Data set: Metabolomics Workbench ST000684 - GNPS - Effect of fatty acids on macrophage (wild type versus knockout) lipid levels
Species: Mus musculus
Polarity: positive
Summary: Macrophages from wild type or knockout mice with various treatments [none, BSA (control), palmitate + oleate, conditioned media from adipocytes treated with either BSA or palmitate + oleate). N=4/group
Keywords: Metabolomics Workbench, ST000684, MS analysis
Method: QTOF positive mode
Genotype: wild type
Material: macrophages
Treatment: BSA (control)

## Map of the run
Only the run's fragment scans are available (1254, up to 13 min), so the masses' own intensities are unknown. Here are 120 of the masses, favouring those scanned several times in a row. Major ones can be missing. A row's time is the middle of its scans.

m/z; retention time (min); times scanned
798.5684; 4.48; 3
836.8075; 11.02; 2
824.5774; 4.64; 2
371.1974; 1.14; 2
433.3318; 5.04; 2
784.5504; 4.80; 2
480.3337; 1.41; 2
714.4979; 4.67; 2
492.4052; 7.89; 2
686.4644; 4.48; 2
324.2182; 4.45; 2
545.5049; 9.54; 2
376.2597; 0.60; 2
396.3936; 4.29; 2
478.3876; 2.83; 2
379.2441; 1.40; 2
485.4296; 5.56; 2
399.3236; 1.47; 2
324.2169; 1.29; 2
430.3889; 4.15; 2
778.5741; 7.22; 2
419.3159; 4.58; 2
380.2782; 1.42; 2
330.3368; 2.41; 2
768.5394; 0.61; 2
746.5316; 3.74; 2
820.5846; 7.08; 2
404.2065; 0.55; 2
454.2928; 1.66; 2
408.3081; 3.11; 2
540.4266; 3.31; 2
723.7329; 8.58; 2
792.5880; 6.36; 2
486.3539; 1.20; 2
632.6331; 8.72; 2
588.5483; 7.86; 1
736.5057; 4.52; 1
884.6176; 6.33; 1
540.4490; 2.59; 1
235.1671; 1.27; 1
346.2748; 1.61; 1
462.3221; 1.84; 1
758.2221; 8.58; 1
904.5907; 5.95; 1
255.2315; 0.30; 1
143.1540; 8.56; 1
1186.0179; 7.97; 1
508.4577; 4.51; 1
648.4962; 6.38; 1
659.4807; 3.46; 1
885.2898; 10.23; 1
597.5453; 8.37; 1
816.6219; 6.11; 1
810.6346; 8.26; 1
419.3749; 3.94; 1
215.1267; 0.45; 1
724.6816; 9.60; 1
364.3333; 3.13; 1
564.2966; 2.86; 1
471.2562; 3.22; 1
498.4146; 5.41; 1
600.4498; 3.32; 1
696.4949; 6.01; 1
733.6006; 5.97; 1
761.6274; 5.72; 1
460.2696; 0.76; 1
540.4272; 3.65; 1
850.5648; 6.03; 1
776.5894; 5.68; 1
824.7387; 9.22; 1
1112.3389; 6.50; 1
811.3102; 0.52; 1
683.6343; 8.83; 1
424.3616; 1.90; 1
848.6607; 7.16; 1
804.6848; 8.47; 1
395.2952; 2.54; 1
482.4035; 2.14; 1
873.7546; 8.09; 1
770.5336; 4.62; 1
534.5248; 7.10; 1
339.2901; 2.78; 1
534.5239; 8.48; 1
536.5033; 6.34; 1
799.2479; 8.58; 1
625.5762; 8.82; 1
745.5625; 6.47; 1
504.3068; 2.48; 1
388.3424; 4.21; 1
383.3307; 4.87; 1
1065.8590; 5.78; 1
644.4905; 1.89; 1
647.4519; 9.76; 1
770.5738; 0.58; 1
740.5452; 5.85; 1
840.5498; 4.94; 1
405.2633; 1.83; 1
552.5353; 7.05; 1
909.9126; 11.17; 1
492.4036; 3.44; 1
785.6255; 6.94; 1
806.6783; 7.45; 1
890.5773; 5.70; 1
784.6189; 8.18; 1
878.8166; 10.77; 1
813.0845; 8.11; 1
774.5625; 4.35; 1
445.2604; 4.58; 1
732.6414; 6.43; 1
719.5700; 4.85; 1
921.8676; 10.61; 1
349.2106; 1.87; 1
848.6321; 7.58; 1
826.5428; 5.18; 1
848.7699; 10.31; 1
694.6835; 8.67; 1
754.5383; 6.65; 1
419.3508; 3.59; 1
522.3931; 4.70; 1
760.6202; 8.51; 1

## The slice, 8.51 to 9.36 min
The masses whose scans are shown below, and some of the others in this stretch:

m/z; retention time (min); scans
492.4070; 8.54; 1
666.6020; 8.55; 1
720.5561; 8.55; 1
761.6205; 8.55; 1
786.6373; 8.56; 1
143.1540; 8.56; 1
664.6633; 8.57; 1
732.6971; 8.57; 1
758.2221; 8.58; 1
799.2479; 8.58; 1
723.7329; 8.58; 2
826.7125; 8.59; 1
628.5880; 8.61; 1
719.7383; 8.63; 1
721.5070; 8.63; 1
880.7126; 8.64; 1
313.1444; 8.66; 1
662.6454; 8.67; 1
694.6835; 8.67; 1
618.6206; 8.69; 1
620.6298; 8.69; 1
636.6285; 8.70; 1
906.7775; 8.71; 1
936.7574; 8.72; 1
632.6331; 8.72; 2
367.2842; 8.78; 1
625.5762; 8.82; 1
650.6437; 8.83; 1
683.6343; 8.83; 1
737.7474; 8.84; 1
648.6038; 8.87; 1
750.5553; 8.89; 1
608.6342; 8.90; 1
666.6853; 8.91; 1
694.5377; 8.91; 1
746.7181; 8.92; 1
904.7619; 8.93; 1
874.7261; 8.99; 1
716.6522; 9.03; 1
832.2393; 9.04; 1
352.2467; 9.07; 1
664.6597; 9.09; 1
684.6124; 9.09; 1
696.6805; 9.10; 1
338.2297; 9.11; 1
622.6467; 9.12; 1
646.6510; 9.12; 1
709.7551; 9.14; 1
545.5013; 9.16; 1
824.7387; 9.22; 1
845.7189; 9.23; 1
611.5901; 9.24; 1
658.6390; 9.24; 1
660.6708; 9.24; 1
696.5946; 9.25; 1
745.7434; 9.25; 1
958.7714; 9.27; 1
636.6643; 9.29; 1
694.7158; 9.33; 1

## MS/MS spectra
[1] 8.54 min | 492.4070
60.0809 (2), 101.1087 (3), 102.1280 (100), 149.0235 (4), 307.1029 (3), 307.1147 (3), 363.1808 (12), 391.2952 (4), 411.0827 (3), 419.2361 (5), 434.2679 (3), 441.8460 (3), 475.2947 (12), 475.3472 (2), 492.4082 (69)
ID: By mass alone: 102.1280 C6H16N+. Candidate ion formulas, none certain: C30H54NO4+ 0.08. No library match.

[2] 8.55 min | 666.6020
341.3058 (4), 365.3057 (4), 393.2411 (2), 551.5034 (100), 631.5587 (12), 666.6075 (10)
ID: Best ion formula, uncertain: C41H80NO5+.
Assigned peaks: 341.3058: C21H41O3+; 365.3057: C23H41O3+; 551.5034: C35H67O4+; 666.6075: C41H80NO5+ precursor

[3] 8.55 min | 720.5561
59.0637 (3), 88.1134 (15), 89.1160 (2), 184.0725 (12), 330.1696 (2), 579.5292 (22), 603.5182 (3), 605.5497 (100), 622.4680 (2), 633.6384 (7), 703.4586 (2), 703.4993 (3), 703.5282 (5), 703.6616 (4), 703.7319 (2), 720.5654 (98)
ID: Candidate ion formulas, none certain: C39H79NO8P+ 0.43. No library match.

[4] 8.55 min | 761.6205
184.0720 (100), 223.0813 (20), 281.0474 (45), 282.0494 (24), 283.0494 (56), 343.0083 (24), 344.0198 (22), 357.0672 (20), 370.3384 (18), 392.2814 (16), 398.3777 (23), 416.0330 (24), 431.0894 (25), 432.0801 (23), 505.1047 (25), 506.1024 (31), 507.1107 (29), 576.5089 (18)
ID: Best ion formula, uncertain: C43H87NO7P+. The selected precursor is its M+1 isotope peak.

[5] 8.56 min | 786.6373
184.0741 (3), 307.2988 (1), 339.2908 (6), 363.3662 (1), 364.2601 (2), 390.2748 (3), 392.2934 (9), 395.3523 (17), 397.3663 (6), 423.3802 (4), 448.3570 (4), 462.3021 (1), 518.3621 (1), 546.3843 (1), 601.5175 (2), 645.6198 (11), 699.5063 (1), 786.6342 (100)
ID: The ion is C45H89NO7P+.
Assigned peaks: 184.0741: C5H15NO4P+; 307.2988: C21H39O+; 339.2908: C21H39O3+; 364.2601: C18H39NO4P+; 390.2748: C20H41NO4P+; 395.3523: C25H47O3+; 397.3663: C25H49O3+; 423.3802: C27H51O3+; 448.3570: C24H51NO4P+; 518.3621: C27H53NO6P+; 645.6198: C43H81O3+; 786.6342: C45H89NO7P+ precursor

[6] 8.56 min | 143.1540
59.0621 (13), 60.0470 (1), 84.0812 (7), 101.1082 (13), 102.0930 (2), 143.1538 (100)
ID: C8H19N2+; most likely C8H18N2 as [M+H]+. No structure assigned.
Structure candidates for C8H18N2 [M+H]+, most likely first: 0.06 N,N'-di(propan-2-yl)ethene-1,2-diamine, CC(C)NC=CNC(C)C; 0.06 N,N'-di(propan-2-yl)ethanimidamide, CC(=NC(C)C)NC(C)C; 0.88 not listed
Assigned peaks: 84.0812: C5H10N+ (loss of C3H9N); 101.1082: C5H13N2+ (loss of C3H6); 143.1538: C8H19N2+ precursor

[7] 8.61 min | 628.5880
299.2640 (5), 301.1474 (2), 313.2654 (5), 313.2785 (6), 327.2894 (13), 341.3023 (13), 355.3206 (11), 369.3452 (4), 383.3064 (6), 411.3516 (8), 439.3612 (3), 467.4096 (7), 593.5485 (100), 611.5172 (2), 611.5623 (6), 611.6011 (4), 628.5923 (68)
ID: Neutral losses: H2O + NH3 to 593.5485. Candidate ion formulas, none certain: C38H78NO5+ 0.88. Top candidate: [M+NH4]+ of C38H74O5. Under C38H78NO5+: fragment formulas: 611.5623 C38H75O5+, 593.5485 C38H73O4+, 355.3206 C22H43O3+, 341.3023 C21H41O3+, 327.2894 C20H39O3+. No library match.

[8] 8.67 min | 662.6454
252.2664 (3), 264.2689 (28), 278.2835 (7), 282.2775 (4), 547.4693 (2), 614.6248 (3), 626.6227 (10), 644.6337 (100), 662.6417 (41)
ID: A weak lead: Cer 43:2;O2, C43H83NO3, [M+H]+.
Assigned peaks: 264.2689: C18H34N+; 278.2835: C19H36N+; 282.2775: C18H36NO+; 626.6227: C43H80NO+ (loss of 2 H2O); 644.6337: C43H82NO2+ (loss of H2O); 662.6417: C43H84NO3+ precursor

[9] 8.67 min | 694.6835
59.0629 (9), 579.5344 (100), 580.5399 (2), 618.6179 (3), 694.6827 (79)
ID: Likely inorganic or metal-containing ion.

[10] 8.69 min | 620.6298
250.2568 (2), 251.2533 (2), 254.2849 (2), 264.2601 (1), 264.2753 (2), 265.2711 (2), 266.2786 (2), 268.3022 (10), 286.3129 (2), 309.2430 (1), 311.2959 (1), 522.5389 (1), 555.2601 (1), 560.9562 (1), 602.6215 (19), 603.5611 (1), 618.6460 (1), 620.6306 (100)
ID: Best ion formula, uncertain: C41H82NO2+. This scan alone may not settle the call.
Structure candidates for C41H81NO2 [M+H]+, most likely first: 0.15 CCCCCCCCCCCCCC=CC(O)C(C)NC(=O)CCCCCCCCCCCCCCCCCCCCCC (in silico); 0.85 not listed
Assigned peaks: 254.2849: C17H36N+; 602.6215: C41H80NO+ (loss of H2O); 620.6306: C41H82NO2+ precursor

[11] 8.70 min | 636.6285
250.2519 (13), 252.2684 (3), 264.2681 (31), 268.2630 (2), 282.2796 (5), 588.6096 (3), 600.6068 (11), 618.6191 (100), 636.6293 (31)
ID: Lipid: Cer 41:1;O2 (C41H81NO3, [M+H]+).
Assigned peaks: 250.2519: C17H32N+; 264.2681: C18H34N+; 282.2796: C18H36NO+; 600.6068: C41H78NO+ (loss of 2 H2O); 618.6191: C41H80NO2+ (loss of H2O); 636.6293: C41H82NO3+ precursor

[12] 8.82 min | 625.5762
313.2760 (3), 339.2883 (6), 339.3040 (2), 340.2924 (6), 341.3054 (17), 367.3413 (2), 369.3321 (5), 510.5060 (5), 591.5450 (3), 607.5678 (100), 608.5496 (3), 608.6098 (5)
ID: Best ion formula, uncertain: C39H77O5+.
Assigned peaks: 339.2883: C21H39O3+; 341.3054: C21H41O3+; 607.5678: C39H75O4+ (loss of H2O)

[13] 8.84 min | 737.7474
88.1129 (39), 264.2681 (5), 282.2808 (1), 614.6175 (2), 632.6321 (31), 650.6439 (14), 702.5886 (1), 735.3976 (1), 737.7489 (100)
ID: By mass alone: 88.1129 C5H14N+. Candidate ion formulas, none certain: C47H97N2O3+ 0.41. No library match.

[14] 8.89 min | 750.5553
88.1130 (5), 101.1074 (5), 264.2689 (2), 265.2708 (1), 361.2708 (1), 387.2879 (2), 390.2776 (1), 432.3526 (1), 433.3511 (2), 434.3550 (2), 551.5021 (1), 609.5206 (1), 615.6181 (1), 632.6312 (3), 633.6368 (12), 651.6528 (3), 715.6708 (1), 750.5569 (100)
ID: By mass alone: 101.1074 C5H13N2+, 88.1130 C5H14N+. Formula: undetermined. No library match.

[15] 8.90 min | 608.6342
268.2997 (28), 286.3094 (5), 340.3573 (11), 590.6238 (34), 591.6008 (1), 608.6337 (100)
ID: C40H82NO2+; most likely C40H81NO2 as [M+H]+. No structure assigned.
Assigned peaks: 268.2997: C18H38N+; 286.3094: C18H40NO+; 340.3573: C22H46NO+; 590.6238: C40H80NO+ (loss of H2O); 608.6337: C40H82NO2+ precursor

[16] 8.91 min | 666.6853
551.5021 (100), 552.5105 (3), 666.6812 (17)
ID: Likely inorganic or metal-containing ion. This scan alone may not settle the call.

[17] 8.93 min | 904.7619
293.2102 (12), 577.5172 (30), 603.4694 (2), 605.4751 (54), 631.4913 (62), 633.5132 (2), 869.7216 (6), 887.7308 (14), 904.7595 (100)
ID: [M+NH4]+ of C55H98O8. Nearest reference: TG 52:4;O2; the fit is partial.
Assigned peaks: 293.2102: C18H29O3+; 577.5172: C37H69O4+; 605.4751: C37H65O6+; 631.4913: C39H67O6+; 887.7308: C55H99O8+ (loss of NH3); 904.7595: C55H102NO8+ precursor

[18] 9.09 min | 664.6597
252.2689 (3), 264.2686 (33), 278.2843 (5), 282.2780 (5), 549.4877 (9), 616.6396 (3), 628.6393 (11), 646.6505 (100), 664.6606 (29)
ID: Cer 18:1;O2/25:0, C43H85NO3, [M+H]+; ceramide by its class-specific fragments.
Assigned peaks: 264.2686: C18H34N+; 278.2843: C19H36N+; 282.2780: C18H36NO+; 628.6393: C43H82NO+ (loss of 2 H2O); 646.6505: C43H84NO2+ (loss of H2O); 664.6606: C43H86NO3+ precursor

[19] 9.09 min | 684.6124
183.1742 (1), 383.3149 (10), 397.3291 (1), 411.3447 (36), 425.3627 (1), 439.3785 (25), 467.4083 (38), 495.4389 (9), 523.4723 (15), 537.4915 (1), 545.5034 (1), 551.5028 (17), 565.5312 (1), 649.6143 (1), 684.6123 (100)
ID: [M+NH4]+ of TG 38:0, C41H78O6 (rule-based lipid annotation). Only the total of carbons and double bonds is known.
Assigned peaks: 383.3149: C23H43O4+; 411.3447: C25H47O4+; 439.3785: C27H51O4+; 467.4083: C29H55O4+; 495.4389: C31H59O4+; 523.4723: C33H63O4+; 551.5028: C35H67O4+; 684.6123: C41H82NO6+ precursor

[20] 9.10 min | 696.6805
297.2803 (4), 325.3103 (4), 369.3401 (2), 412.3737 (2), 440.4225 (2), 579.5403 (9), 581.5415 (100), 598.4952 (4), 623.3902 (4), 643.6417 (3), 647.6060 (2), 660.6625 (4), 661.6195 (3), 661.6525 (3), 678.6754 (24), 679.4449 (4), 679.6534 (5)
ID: The ion is C44H90NO4+.

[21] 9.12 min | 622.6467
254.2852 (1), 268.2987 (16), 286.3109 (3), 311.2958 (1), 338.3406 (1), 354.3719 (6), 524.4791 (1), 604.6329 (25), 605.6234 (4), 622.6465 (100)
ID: C41H84NO2+; most likely C41H83NO2 as [M+H]+. No structure assigned. Class: Fatty Acyls.
Structure candidates for C41H83NO2 [M+H]+, most likely first: 0.19 CCCCCCCCCCCCCCCCCCCCCCC(=O)NC(C)C(O)CCCCCCCCCCCCCCC (in silico); 0.81 not listed
Assigned peaks: 268.2987: C18H38N+; 286.3109: C18H40NO+; 354.3719: C23H48NO+; 605.6234: C41H81O2+ (loss of NH3); 622.6465: C41H84NO2+ precursor

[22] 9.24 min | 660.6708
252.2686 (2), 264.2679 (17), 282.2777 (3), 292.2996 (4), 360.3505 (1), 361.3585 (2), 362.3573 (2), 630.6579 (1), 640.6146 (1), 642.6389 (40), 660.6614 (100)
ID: Best ion formula, uncertain: C44H86NO2+. This scan alone may not settle the call.

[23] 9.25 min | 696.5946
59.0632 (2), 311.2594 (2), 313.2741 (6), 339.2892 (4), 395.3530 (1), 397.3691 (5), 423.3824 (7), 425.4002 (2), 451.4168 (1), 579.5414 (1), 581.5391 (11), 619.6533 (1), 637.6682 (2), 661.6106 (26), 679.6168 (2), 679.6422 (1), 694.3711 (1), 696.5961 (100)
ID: The ion is C45H78NO4+. This scan alone may not settle the call.
Assigned peaks: 311.2594: C19H35O3+; 313.2741: C19H37O3+; 339.2892: C21H39O3+; 395.3530: C25H47O3+; 397.3691: C25H49O3+; 423.3824: C27H51O3+; 425.4002: C27H53O3+; 696.5961: C45H78NO4+ precursor

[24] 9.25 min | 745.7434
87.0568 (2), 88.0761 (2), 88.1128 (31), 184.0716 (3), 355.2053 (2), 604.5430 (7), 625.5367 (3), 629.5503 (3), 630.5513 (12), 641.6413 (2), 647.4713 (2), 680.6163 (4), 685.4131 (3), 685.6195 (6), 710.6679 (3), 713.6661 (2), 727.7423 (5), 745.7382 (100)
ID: By mass alone: 88.1128 C5H14N+, 88.0761 C4H10NO+. Formula: undetermined. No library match.

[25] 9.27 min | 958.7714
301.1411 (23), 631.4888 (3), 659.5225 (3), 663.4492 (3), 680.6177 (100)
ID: Best ion formula, uncertain: C56H105NNaO9+. This ion alone may not settle the call.

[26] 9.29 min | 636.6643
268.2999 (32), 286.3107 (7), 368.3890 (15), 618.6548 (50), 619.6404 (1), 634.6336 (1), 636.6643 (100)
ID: [M+H]+ of C42H85NO2; a weak lead is N-[(2S,3R)-3-hydroxyoctadecan-2-yl]tetracosanamide, CCCCCCCCCCCCCCCCCCCCCCCC(=O)NC(C)C(O)CCCCCCCCCCCCCCC or something close to it.
Assigned peaks: 268.2999: C18H38N+; 286.3107: C18H40NO+; 368.3890: C24H50NO+; 618.6548: C42H84NO+ (loss of H2O); 636.6643: C42H86NO2+ precursor

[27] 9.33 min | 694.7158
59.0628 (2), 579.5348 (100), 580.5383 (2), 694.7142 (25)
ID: Likely inorganic or metal-containing ion.

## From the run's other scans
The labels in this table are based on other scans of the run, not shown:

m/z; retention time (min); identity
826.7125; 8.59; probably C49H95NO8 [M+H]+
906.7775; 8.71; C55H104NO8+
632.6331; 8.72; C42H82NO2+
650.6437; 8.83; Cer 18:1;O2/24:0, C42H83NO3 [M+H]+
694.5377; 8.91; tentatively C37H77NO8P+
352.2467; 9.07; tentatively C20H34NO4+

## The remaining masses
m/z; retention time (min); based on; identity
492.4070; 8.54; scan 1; unknown
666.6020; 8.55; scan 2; tentatively C41H80NO5+
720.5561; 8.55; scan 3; unknown
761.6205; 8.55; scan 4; perhaps an isotope peak of C43H87NO7P+
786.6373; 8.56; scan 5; C45H89NO7P+
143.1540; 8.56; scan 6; probably C8H18N2 [M+H]+
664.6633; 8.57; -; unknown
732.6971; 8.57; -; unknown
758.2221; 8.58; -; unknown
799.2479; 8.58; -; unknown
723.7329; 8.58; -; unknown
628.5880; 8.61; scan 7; unknown
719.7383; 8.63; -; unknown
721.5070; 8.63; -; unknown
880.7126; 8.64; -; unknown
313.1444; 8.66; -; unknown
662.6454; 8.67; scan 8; tentatively Cer 43:2;O2, C43H83NO3 [M+H]+
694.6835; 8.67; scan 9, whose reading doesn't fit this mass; unknown
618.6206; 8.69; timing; probably [M+H-H2O]+ of the molecule that gives 636.6285 (Cer 41:1;O2)
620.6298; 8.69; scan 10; tentatively C41H82NO2+
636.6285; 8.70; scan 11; Cer 41:1;O2, C41H81NO3 [M+H]+
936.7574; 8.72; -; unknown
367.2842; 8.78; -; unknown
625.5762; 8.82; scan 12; tentatively C39H77O5+
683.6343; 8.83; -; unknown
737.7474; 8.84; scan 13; unknown
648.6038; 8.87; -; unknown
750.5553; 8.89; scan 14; unknown
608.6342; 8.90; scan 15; probably C40H81NO2 [M+H]+
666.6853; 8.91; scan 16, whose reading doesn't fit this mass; unknown
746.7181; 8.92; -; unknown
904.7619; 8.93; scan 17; tentatively TG 52:4;O2 or an isomer, C55H98O8 [M+NH4]+
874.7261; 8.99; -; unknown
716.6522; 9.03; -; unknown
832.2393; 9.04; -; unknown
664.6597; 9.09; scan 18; Cer 18:1;O2/25:0, C43H85NO3 [M+H]+
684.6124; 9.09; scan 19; TG 38:0, C41H78O6 [M+NH4]+
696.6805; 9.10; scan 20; probably C44H90NO4+
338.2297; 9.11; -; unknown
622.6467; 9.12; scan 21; probably C41H83NO2 [M+H]+
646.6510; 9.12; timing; probably [M+H-H2O]+ of the molecule that gives 664.6597 (Cer 18:1;O2/25:0)
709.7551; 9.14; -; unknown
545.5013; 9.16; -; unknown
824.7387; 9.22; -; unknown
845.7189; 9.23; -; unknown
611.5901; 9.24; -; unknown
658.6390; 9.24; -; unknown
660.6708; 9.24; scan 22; tentatively C44H86NO2+
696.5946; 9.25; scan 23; probably C45H78NO4+
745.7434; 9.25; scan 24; unknown
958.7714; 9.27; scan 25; tentatively C56H105NNaO9+
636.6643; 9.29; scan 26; tentatively N-[(2S,3R)-3-hydroxyoctadecan-2-yl]tetracosanamide or an isomer, C42H85NO2 [M+H]+
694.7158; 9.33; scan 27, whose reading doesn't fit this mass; unknown

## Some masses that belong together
- At 8.70 min, 2 masses probably come from one molecule, Cer 41:1;O2 (C41H81NO3): 636.6285 [M+H]+ and 618.6206 [M+H-H2O]+.
- At 9.09 min, 2 masses probably come from one molecule, Cer 18:1;O2/25:0 (C43H85NO3): 664.6597 [M+H]+ and 646.6510 [M+H-H2O]+.